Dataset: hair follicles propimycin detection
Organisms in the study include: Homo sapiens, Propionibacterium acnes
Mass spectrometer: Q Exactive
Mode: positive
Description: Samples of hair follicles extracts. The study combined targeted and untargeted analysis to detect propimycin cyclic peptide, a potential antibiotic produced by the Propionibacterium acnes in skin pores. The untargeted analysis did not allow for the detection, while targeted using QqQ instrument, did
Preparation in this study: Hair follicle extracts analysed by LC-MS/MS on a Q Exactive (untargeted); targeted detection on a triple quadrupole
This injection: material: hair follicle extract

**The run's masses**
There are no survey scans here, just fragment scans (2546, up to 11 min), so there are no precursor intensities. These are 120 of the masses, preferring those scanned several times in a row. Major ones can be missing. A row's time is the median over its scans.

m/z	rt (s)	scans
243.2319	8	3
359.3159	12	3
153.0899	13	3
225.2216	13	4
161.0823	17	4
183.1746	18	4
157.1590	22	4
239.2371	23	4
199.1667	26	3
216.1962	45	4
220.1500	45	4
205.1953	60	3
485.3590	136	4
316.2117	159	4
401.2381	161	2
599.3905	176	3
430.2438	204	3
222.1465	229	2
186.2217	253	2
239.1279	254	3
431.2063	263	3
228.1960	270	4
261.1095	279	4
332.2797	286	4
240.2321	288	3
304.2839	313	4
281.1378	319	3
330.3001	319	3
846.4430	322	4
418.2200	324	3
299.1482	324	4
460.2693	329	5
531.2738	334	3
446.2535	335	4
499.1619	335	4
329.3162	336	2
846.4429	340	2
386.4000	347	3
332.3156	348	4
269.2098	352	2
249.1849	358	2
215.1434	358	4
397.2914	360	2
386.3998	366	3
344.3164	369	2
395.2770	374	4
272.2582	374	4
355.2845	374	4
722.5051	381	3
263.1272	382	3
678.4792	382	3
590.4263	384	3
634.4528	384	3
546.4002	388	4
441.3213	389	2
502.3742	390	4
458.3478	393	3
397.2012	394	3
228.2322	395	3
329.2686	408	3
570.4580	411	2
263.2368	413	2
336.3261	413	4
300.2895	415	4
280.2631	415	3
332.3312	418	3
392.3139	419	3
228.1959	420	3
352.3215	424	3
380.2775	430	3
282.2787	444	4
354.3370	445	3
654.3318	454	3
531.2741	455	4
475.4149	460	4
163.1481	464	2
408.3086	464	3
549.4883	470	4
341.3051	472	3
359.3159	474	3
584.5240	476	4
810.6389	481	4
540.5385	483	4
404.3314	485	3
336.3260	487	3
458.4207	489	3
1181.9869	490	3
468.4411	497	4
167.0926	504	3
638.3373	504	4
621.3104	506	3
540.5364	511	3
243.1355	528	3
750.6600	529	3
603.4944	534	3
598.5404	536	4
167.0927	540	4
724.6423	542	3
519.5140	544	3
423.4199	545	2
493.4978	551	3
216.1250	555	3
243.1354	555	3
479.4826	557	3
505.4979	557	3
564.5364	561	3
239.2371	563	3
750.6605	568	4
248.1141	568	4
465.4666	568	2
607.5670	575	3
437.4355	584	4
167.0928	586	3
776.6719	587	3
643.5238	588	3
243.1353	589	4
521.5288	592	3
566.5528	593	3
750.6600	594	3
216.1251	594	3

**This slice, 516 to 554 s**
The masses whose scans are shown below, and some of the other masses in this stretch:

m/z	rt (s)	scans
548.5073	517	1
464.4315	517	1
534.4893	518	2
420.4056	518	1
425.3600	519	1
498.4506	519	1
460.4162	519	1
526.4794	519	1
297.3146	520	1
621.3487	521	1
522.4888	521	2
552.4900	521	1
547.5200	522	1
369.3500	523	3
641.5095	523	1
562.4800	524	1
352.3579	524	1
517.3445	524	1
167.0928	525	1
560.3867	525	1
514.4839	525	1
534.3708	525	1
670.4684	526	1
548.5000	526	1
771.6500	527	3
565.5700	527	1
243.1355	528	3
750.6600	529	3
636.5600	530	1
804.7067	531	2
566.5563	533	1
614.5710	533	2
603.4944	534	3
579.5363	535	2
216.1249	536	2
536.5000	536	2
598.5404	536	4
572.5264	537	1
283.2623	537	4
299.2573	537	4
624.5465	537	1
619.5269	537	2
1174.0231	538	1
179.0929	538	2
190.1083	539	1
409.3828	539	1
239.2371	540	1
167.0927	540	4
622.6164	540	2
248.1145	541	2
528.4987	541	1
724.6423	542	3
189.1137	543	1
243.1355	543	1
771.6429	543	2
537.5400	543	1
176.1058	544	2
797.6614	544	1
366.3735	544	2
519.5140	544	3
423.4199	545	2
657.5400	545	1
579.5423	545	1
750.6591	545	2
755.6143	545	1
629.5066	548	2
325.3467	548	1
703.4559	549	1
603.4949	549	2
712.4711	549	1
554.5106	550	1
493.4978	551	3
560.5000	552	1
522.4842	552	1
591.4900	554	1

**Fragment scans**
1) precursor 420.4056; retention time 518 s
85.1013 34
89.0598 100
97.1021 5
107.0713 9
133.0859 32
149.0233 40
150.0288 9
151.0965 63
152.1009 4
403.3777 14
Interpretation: Tentatively 2-[2-(2-octadecoxyethoxy)ethoxy]ethanol, CCCCCCCCCCCCCCCCCCOCCOCCOCCO or a related isomer (C24H50O4, [M+NH4]+). Class: Organooxygen compounds.
Peak formulas, by exact mass:
- 403.3777: C24H51O4+ (loss of NH3)
- 151.0965: C6H15O4+
- 97.1021: C7H13+
- 85.1013: C6H13+

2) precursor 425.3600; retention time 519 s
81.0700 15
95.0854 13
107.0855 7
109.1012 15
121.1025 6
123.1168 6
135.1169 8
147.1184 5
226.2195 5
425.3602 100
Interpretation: Elutes with scan 1, and the two masses fit one molecule, C24H50O4, as [M+NH4]+ there and [M+Na]+ here. That would make the ion C24H50NaO4+.
Peak formulas, by exact mass:
- 425.3602: C24H50NaO4+ precursor
- 109.1012: C8H13+
- 107.0855: C8H11+
- 95.0854: C7H11+
- 81.0700: C6H9+

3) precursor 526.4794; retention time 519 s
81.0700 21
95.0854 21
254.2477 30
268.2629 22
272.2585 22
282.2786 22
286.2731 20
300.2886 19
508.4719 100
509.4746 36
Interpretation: By mass alone: 95.0854 C7H11+, 81.0700 C6H9+. No confident formula. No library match.

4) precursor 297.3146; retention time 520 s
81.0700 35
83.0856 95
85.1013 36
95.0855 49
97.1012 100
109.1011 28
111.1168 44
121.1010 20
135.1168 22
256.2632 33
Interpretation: Tentative composition C20H41O+.
Peak formulas, by exact mass:
- 111.1168: C8H15+ (loss of C12H26O)
- 109.1011: C8H13+
- 97.1012: C7H13+
- 95.0855: C7H11+
- 85.1013: C6H13+
- 83.0856: C6H11+
- 81.0700: C6H9+

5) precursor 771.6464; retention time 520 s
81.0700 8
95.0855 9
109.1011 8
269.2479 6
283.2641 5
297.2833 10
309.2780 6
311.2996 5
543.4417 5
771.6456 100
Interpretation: Composition C47H88NaO6+; not identified further. Class: Glycerolipids. A better scan would help confirm this.
Peak formulas, by exact mass:
- 771.6456: C47H88NaO6+ precursor
- 283.2641: C18H35O2+
- 269.2479: C17H33O2+
- 109.1011: C8H13+
- 95.0855: C7H11+
- 81.0700: C6H9+

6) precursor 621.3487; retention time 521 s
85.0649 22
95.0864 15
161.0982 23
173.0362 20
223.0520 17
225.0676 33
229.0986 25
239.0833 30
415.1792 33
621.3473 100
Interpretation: By mass alone: 95.0864 C7H11+, 85.0649 C5H9O+. No confident formula. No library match.

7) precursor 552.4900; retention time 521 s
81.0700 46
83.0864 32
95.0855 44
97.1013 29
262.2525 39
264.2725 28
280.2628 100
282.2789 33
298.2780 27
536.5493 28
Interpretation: By mass alone: 97.1013 C7H13+, 95.0855 C7H11+, 83.0864 C6H11+, 81.0700 C6H9+. No confident formula. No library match.

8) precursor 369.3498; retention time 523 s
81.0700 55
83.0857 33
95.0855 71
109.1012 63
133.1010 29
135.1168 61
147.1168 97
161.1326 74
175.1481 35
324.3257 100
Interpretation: By mass alone: 161.1326 C12H17+, 147.1168 C11H15+, 133.1010 C10H13+, 109.1012 C8H13+, 95.0855 C7H11+, 83.0857 C6H11+, 81.0700 C6H9+. No confident formula. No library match.

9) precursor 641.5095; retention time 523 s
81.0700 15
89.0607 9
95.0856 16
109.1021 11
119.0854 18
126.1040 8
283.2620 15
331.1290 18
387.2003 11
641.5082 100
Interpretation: Tentative composition C39H70NaO5+.
Peak formulas, by exact mass:
- 641.5082: C39H70NaO5+ precursor
- 283.2620: C18H35O2+
- 119.0854: C9H11+
- 109.1021: C8H13+
- 95.0856: C7H11+
- 81.0700: C6H9+

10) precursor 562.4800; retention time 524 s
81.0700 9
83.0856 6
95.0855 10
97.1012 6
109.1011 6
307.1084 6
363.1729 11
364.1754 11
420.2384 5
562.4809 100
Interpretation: Tentative composition C35H64NO4+. A better scan would help confirm this.

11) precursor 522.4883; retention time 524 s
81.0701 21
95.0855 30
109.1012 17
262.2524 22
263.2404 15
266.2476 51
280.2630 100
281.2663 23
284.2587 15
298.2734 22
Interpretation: Composition C33H64NO3+; not identified further.
Peak formulas, by exact mass:
- 298.2734: C18H36NO2+
- 284.2587: C17H34NO2+
- 280.2630: C18H34NO+
- 266.2476: C17H32NO+
- 262.2524: C18H32N+
- 109.1012: C8H13+
- 95.0855: C7H11+
- 81.0701: C6H9+

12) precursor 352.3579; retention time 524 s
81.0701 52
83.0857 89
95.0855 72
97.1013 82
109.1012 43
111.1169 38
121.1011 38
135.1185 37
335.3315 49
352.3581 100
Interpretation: A weak lead: FA 23:1 amide, C23H45NO, [M+H]+.
Peak formulas, by exact mass:
- 352.3581: C23H46NO+ precursor
- 335.3315: C23H43O+ (loss of NH3)
- 111.1169: C8H15+
- 109.1012: C8H13+
- 97.1013: C7H13+
- 95.0855: C7H11+
- 83.0857: C6H11+
- 81.0701: C6H9+

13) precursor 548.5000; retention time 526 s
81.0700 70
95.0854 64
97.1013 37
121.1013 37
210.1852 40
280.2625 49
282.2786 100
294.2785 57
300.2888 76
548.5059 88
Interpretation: By mass alone: 97.1013 C7H13+, 95.0854 C7H11+, 81.0700 C6H9+. No confident formula. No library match.

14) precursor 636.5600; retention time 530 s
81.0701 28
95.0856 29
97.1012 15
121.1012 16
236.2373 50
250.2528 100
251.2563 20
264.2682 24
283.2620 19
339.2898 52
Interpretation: Tentative composition C39H74NO5+. A better scan would help confirm this.
Peak formulas, by exact mass:
- 339.2898: C21H39O3+
- 283.2620: C18H35O2+
- 264.2682: C18H34N+
- 250.2528: C17H32N+
- 236.2373: C16H30N+
- 97.1012: C7H13+
- 95.0856: C7H11+
- 81.0701: C6H9+

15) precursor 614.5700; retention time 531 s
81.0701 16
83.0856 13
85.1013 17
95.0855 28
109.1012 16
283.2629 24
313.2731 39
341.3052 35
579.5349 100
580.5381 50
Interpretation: Level 3: DG 16:0_18:0 | C37H72O5 | [M+NH4]+.
Peak formulas, by exact mass:
- 579.5349: C37H71O4+ (loss of H2O + NH3)
- 341.3052: C21H41O3+
- 313.2731: C19H37O3+
- 283.2629: C18H35O2+
- 109.1012: C8H13+
- 95.0855: C7H11+
- 85.1013: C6H13+
- 83.0856: C6H11+
- 81.0701: C6H9+

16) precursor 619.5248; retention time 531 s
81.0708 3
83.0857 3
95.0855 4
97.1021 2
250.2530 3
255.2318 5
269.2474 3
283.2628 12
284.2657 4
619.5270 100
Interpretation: Appears at about the same time as scan 15, and together they fit one molecule, C37H72O5, as [M+NH4]+ there and [M+Na]+ here. That would make the ion C37H72NaO5+.
Peak formulas, by exact mass:
- 619.5270: C37H72NaO5+ precursor
- 283.2628: C18H35O2+
- 269.2474: C17H33O2+
- 255.2318: C16H31O2+
- 97.1021: C7H13+
- 95.0855: C7H11+
- 83.0857: C6H11+
- 81.0708: C6H9+

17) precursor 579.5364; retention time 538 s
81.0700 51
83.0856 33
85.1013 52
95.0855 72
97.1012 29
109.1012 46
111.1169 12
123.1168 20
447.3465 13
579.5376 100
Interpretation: Composition C37H71O4+; not identified further. Class: Glycerolipids.
Peak formulas, by exact mass:
- 579.5376: C37H71O4+ precursor
- 111.1169: C8H15+
- 109.1012: C8H13+
- 97.1012: C7H13+
- 95.0855: C7H11+
- 85.1013: C6H13+
- 83.0856: C6H11+
- 81.0700: C6H9+

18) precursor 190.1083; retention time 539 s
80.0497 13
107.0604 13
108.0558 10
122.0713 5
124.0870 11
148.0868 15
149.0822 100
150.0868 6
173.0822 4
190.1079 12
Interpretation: Composition C9H12N5+; not identified further.
Peak formulas, by exact mass:
- 190.1079: C9H12N5+ precursor
- 173.0822: C9H9N4+ (loss of NH3)
- 149.0822: C7H9N4+ (loss of C2H3N)
- 148.0868: C8H10N3+ (loss of CH2N2)
- 124.0870: C6H10N3+ (loss of C3H2N2)
- 122.0713: C6H8N3+ (loss of C3H4N2)
- 108.0558: C5H6N3+ (loss of C4H6N2)
- 107.0604: C6H7N2+ (loss of C3H5N3)
- 80.0497: C5H6N+ (loss of C4H6N4)

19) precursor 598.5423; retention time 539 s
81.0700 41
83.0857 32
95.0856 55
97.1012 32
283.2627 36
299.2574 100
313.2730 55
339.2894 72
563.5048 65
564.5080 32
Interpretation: Level 3: DG 33:1 | C36H68O5 | [M+NH4]+.
Peak formulas, by exact mass:
- 563.5048: C36H67O4+ (loss of H2O + NH3)
- 339.2894: C21H39O3+
- 313.2730: C19H37O3+
- 299.2574: C18H35O3+
- 283.2627: C18H35O2+
- 97.1012: C7H13+
- 95.0856: C7H11+
- 83.0857: C6H11+
- 81.0700: C6H9+

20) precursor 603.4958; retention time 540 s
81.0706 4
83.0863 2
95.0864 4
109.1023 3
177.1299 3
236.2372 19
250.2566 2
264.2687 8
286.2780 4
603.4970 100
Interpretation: Comes out with scan 19, and the two masses fit one molecule, C36H68O5, as [M+NH4]+ there and [M+Na]+ here. The ion is then C36H68NaO5+.

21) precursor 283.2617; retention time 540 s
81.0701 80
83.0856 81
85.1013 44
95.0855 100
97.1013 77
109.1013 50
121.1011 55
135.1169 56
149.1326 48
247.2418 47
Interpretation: Composition C18H35O2+; not identified further.
Peak formulas, by exact mass:
- 247.2418: C18H31+ (loss of 2 H2O)
- 149.1326: C11H17+
- 109.1013: C8H13+ (loss of C10H22O2)
- 97.1013: C7H13+ (loss of C11H22O2)
- 95.0855: C7H11+ (loss of C11H24O2)
- 85.1013: C6H13+ (loss of C12H22O2)
- 83.0856: C6H11+
- 81.0701: C6H9+

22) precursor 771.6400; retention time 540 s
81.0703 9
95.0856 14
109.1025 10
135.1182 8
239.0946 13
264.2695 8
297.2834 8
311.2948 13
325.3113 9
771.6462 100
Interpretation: By mass alone: 95.0856 C7H11+, 81.0703 C6H9+. No confident formula. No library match.

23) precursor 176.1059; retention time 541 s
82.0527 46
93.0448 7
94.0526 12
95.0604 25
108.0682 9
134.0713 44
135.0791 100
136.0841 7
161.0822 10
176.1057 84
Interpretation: Tentative composition C11H14NO+. The call may need more than this one scan.

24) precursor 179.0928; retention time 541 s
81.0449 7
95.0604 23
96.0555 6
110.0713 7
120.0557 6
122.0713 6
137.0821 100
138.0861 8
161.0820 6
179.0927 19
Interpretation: Ion C8H11N4O+, likely [M+H]+ of C8H10N4O; structure open.
Peak formulas, by exact mass:
- 179.0927: C8H11N4O+ precursor
- 161.0820: C8H9N4+ (loss of H2O)
- 137.0821: C6H9N4+ (loss of C2H2O)
- 122.0713: C6H8N3+ (loss of C2H3NO)
- 120.0557: C6H6N3+ (loss of C2H5NO)
- 110.0713: C5H8N3+ (loss of C3H3NO)
- 96.0555: C4H6N3+ (loss of C4H5NO)
- 95.0604: C5H7N2+ (loss of C3H4N2O)
- 81.0449: C4H5N2+ (loss of C4H6N2O)

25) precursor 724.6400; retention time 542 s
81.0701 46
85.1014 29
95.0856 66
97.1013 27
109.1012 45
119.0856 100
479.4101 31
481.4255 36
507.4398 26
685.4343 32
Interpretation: Ion C44H86NO6+, likely [M+NH4]+ of C44H82O6; structure open. Class: Glycerolipids.
Peak formulas, by exact mass:
- 507.4398: C32H59O4+
- 481.4255: C30H57O4+
- 479.4101: C30H55O4+
- 119.0856: C9H11+
- 109.1012: C8H13+
- 97.1013: C7H13+
- 95.0856: C7H11+
- 85.1014: C6H13+
- 81.0701: C6H9+

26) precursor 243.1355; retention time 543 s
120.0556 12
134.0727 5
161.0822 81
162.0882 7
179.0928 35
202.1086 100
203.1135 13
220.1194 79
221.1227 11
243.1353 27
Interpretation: Composition C12H15N6+; not identified further. Another ion of the same compound would help confirm this.
Peak formulas, by exact mass:
- 243.1353: C12H15N6+ precursor
- 202.1086: C10H12N5+ (loss of C2H3N)
- 161.0822: C8H9N4+ (loss of C4H6N2)
- 120.0556: C6H6N3+ (loss of C6H9N3)

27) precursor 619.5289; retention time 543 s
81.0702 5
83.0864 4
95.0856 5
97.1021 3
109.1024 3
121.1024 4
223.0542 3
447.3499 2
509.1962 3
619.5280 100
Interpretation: This mass peaks at the same time as that of scan 15, and together they fit one molecule, C37H72O5, as [M+NH4]+ there and [M+Na]+ here. Going by this scan only: Tentative composition C39H71O5+.

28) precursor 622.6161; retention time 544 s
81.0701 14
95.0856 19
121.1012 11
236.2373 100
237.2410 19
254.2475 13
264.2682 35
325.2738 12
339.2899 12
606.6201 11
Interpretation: Ion C40H80NO3+, likely [M+H]+ of C40H79NO3; structure open. Class: Sphingolipids.
Peak formulas, by exact mass:
- 339.2899: C21H39O3+
- 325.2738: C20H37O3+
- 264.2682: C18H34N+
- 254.2475: C16H32NO+
- 236.2373: C16H30N+
- 95.0856: C7H11+
- 81.0701: C6H9+

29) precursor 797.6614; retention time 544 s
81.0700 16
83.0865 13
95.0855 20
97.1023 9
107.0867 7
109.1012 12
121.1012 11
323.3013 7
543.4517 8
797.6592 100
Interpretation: Ion C49H90NaO6+, likely [M+Na]+ of C49H90O6; structure open. Class: Glycerolipids. A better scan would help confirm this.
Peak formulas, by exact mass:
- 797.6592: C49H90NaO6+ precursor
- 109.1012: C8H13+
- 95.0855: C7H11+
- 83.0865: C6H11+
- 81.0700: C6H9+

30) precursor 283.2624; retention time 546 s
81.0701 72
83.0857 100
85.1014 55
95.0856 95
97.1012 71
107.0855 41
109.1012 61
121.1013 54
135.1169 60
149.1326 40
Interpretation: [M+H]+ of C18H34O2. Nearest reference: FA 18:1; the fit is partial. Belongs to fatty acid.
Peak formulas, by exact mass:
- 149.1326: C11H17+
- 109.1012: C8H13+ (loss of C10H22O2)
- 107.0855: C8H11+
- 97.1012: C7H13+ (loss of C11H22O2)
- 95.0856: C7H11+ (loss of C11H24O2)
- 85.1014: C6H13+ (loss of C12H22O2)
- 83.0857: C6H11+
- 81.0701: C6H9+

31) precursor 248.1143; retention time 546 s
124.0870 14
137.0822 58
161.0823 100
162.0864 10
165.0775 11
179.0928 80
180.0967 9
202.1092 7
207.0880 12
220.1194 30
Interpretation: Tentative composition C11H14N5O2+.
Peak formulas, by exact mass:
- 220.1194: C10H14N5O+ (loss of CO)
- 207.0880: C9H11N4O2+ (loss of C2H3N)
- 202.1092: C10H12N5+ (loss of CH2O2)
- 179.0928: C8H11N4O+ (loss of C3H3NO)
- 165.0775: C7H9N4O+ (loss of C4H5NO)
- 161.0823: C8H9N4+ (loss of C3H5NO2)
- 137.0822: C6H9N4+ (loss of C5H5NO2)
- 124.0870: C6H10N3+ (loss of C5H4N2O2)

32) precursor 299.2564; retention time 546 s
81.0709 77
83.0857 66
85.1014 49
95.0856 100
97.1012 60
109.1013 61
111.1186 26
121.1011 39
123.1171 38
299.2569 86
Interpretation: Ion C18H35O3+, likely [M+H]+ of C18H34O3; structure open.
Possible structures for C18H34O3 [M+H]+ (probability):
- 0.30 FA 18:1+1O, CCCCCCCCC1OC1CCCCCCCC(=O)O
- 0.05 10-Oxooctadecanoic acid, CCCCCCCCC(=O)CCCCCCCCC(=O)O
- 0.04 12-Oxooctadecanoic acid, CCCCCCC(=O)CCCCCCCCCCC(=O)O
- 0.61 not listed
Peak formulas, by exact mass:
- 299.2569: C18H35O3+ precursor
- 109.1013: C8H13+ (loss of C10H22O3)
- 97.1012: C7H13+
- 95.0856: C7H11+
- 85.1014: C6H13+
- 83.0857: C6H11+
- 81.0709: C6H9+

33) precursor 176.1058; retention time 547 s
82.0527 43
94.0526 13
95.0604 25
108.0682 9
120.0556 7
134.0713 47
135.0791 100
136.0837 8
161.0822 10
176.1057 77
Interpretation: No confident formula. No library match.

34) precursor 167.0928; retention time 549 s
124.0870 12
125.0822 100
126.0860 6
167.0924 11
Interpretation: Ion C7H11N4O+, likely [M+H]+ of C7H10N4O; structure open. Class: Organonitrogen compounds.
Possible structures for C7H10N4O [M+H]+ (probability):
- 0.06 CC(=O)Nc1nc(C)nc(C)n1 (in silico)
- 0.05 CC(=O)Nc1nnc(C)c(C)n1 (in silico)
- 0.04 N-[6-(methylamino)pyrimidin-4-yl]acetamide, CNc1cc(NC(C)=O)ncn1
- 0.85 not listed
Peak formulas, by exact mass:
- 167.0924: C7H11N4O+ precursor
- 125.0822: C5H9N4+ (loss of C2H2O)
- 124.0870: C6H10N3+ (loss of HNCO)

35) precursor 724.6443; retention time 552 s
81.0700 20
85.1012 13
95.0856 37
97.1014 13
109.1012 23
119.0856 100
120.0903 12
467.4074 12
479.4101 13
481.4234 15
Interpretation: Ion C44H86NO6+, likely [M+NH4]+ of C44H82O6; structure open. Class: Glycerolipids.
Peak formulas, by exact mass:
- 481.4234: C30H57O4+
- 479.4101: C30H55O4+
- 467.4074: C29H55O4+
- 119.0856: C9H11+
- 109.1012: C8H13+
- 97.1014: C7H13+
- 95.0856: C7H11+
- 85.1012: C6H13+
- 81.0700: C6H9+

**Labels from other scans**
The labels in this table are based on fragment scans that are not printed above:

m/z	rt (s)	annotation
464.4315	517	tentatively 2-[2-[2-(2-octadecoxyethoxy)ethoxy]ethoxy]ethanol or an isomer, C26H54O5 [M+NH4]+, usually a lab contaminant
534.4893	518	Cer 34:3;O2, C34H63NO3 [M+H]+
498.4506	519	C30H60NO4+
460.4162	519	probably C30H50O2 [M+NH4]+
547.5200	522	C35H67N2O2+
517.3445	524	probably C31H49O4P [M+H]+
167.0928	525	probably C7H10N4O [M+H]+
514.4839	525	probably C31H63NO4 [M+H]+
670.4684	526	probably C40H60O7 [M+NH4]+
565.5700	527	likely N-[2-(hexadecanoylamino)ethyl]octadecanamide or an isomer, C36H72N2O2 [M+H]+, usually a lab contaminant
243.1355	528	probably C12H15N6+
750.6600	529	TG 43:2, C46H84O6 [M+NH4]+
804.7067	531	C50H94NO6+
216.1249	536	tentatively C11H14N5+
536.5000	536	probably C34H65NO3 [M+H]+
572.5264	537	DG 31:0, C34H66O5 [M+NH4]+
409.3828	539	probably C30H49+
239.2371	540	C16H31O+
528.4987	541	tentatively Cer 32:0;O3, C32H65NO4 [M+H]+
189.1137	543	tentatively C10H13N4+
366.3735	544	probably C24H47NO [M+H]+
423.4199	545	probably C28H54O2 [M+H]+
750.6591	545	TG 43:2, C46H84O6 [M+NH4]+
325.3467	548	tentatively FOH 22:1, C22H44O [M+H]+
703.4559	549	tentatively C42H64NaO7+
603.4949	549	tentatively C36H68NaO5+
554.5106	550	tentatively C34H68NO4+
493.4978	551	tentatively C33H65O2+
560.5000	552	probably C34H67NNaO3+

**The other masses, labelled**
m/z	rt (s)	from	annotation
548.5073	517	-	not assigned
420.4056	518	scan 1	tentatively 2-[2-(2-octadecoxyethoxy)ethoxy]ethanol or an isomer, C24H50O4 [M+NH4]+, usually a lab contaminant
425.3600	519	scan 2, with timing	probably [M+Na]+ of the molecule that gives 420.4056 (tentatively 2-[2-(2-octadecoxyethoxy)ethoxy]ethanol or an isomer), usually a lab contaminant
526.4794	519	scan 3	not assigned
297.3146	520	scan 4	tentatively C20H41O+
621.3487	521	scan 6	not assigned
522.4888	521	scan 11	C33H64NO3+
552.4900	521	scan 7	not assigned
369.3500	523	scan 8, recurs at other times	not assigned (perhaps background, or a peak's tail)
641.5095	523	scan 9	tentatively C39H70NaO5+
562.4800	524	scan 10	tentatively C35H64NO4+
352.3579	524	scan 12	tentatively FA 23:1 amide, C23H45NO [M+H]+, usually a lab contaminant
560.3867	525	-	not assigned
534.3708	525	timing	probably [M+NH4]+ of the molecule that gives 517.3445 (C31H49O4P)
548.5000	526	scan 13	not assigned
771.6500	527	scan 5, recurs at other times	probably C47H88NaO6+ (perhaps background, or a peak's tail)
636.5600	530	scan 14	tentatively C39H74NO5+
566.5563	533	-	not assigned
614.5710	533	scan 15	DG 16:0_18:0, C37H72O5 [M+NH4]+
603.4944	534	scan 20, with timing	probably [M+Na]+ of the molecule that gives 598.5404 (DG 33:1)
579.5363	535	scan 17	C37H71O4+
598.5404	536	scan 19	DG 33:1, C36H68O5 [M+NH4]+
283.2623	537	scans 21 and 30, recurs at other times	tentatively FA 18:1 or an isomer, C18H34O2 [M+H]+ (perhaps background, or a peak's tail)
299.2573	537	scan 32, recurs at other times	probably C18H34O3 [M+H]+ (perhaps background, or a peak's tail)
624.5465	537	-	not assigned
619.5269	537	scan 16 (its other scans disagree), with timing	probably [M+Na]+ of the molecule that gives 614.5710 (DG 16:0_18:0)
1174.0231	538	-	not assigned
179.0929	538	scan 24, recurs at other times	probably C8H10N4O [M+H]+ (perhaps background, or a peak's tail)
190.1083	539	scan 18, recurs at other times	C9H12N5+ (perhaps background, or a peak's tail)
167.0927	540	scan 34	probably C7H10N4O [M+H]+
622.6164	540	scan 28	probably C40H79NO3 [M+H]+
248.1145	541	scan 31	tentatively C11H14N5O2+
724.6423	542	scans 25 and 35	probably C44H82O6 [M+NH4]+
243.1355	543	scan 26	probably C12H15N6+
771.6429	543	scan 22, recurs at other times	not assigned (perhaps background, or a peak's tail)
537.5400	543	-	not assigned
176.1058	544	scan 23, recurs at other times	tentatively C11H14NO+ (perhaps background, or a peak's tail)
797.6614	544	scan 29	probably C49H90O6 [M+Na]+
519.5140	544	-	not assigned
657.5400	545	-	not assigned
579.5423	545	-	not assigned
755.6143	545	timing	probably [M+Na]+ of the molecule that gives 750.6591 (TG 43:2)
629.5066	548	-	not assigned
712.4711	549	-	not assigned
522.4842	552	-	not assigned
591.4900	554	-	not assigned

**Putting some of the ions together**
- At 518 s, 2 masses probably come from one molecule, tentatively 2-[2-(2-octadecoxyethoxy)ethoxy]ethanol or an isomer (C24H50O4), usually a lab contaminant: 420.4056 [M+NH4]+ and 425.3600 [M+Na]+.
- At 524 s, 2 masses probably come from one molecule, C31H49O4P: 517.3445 [M+H]+ and 534.3708 [M+NH4]+.
- At 533 s, 2 masses probably come from one molecule, DG 16:0_18:0 (C37H72O5): 614.5710 [M+NH4]+ and 619.5269 [M+Na]+.
- At 536 s, 2 masses probably come from one molecule, DG 33:1 (C36H68O5): 598.5404 [M+NH4]+ and 603.4944 [M+Na]+.
- At 545 s, 2 masses probably come from one molecule, TG 43:2 (C46H84O6): 750.6591 [M+NH4]+ and 755.6143 [M+Na]+.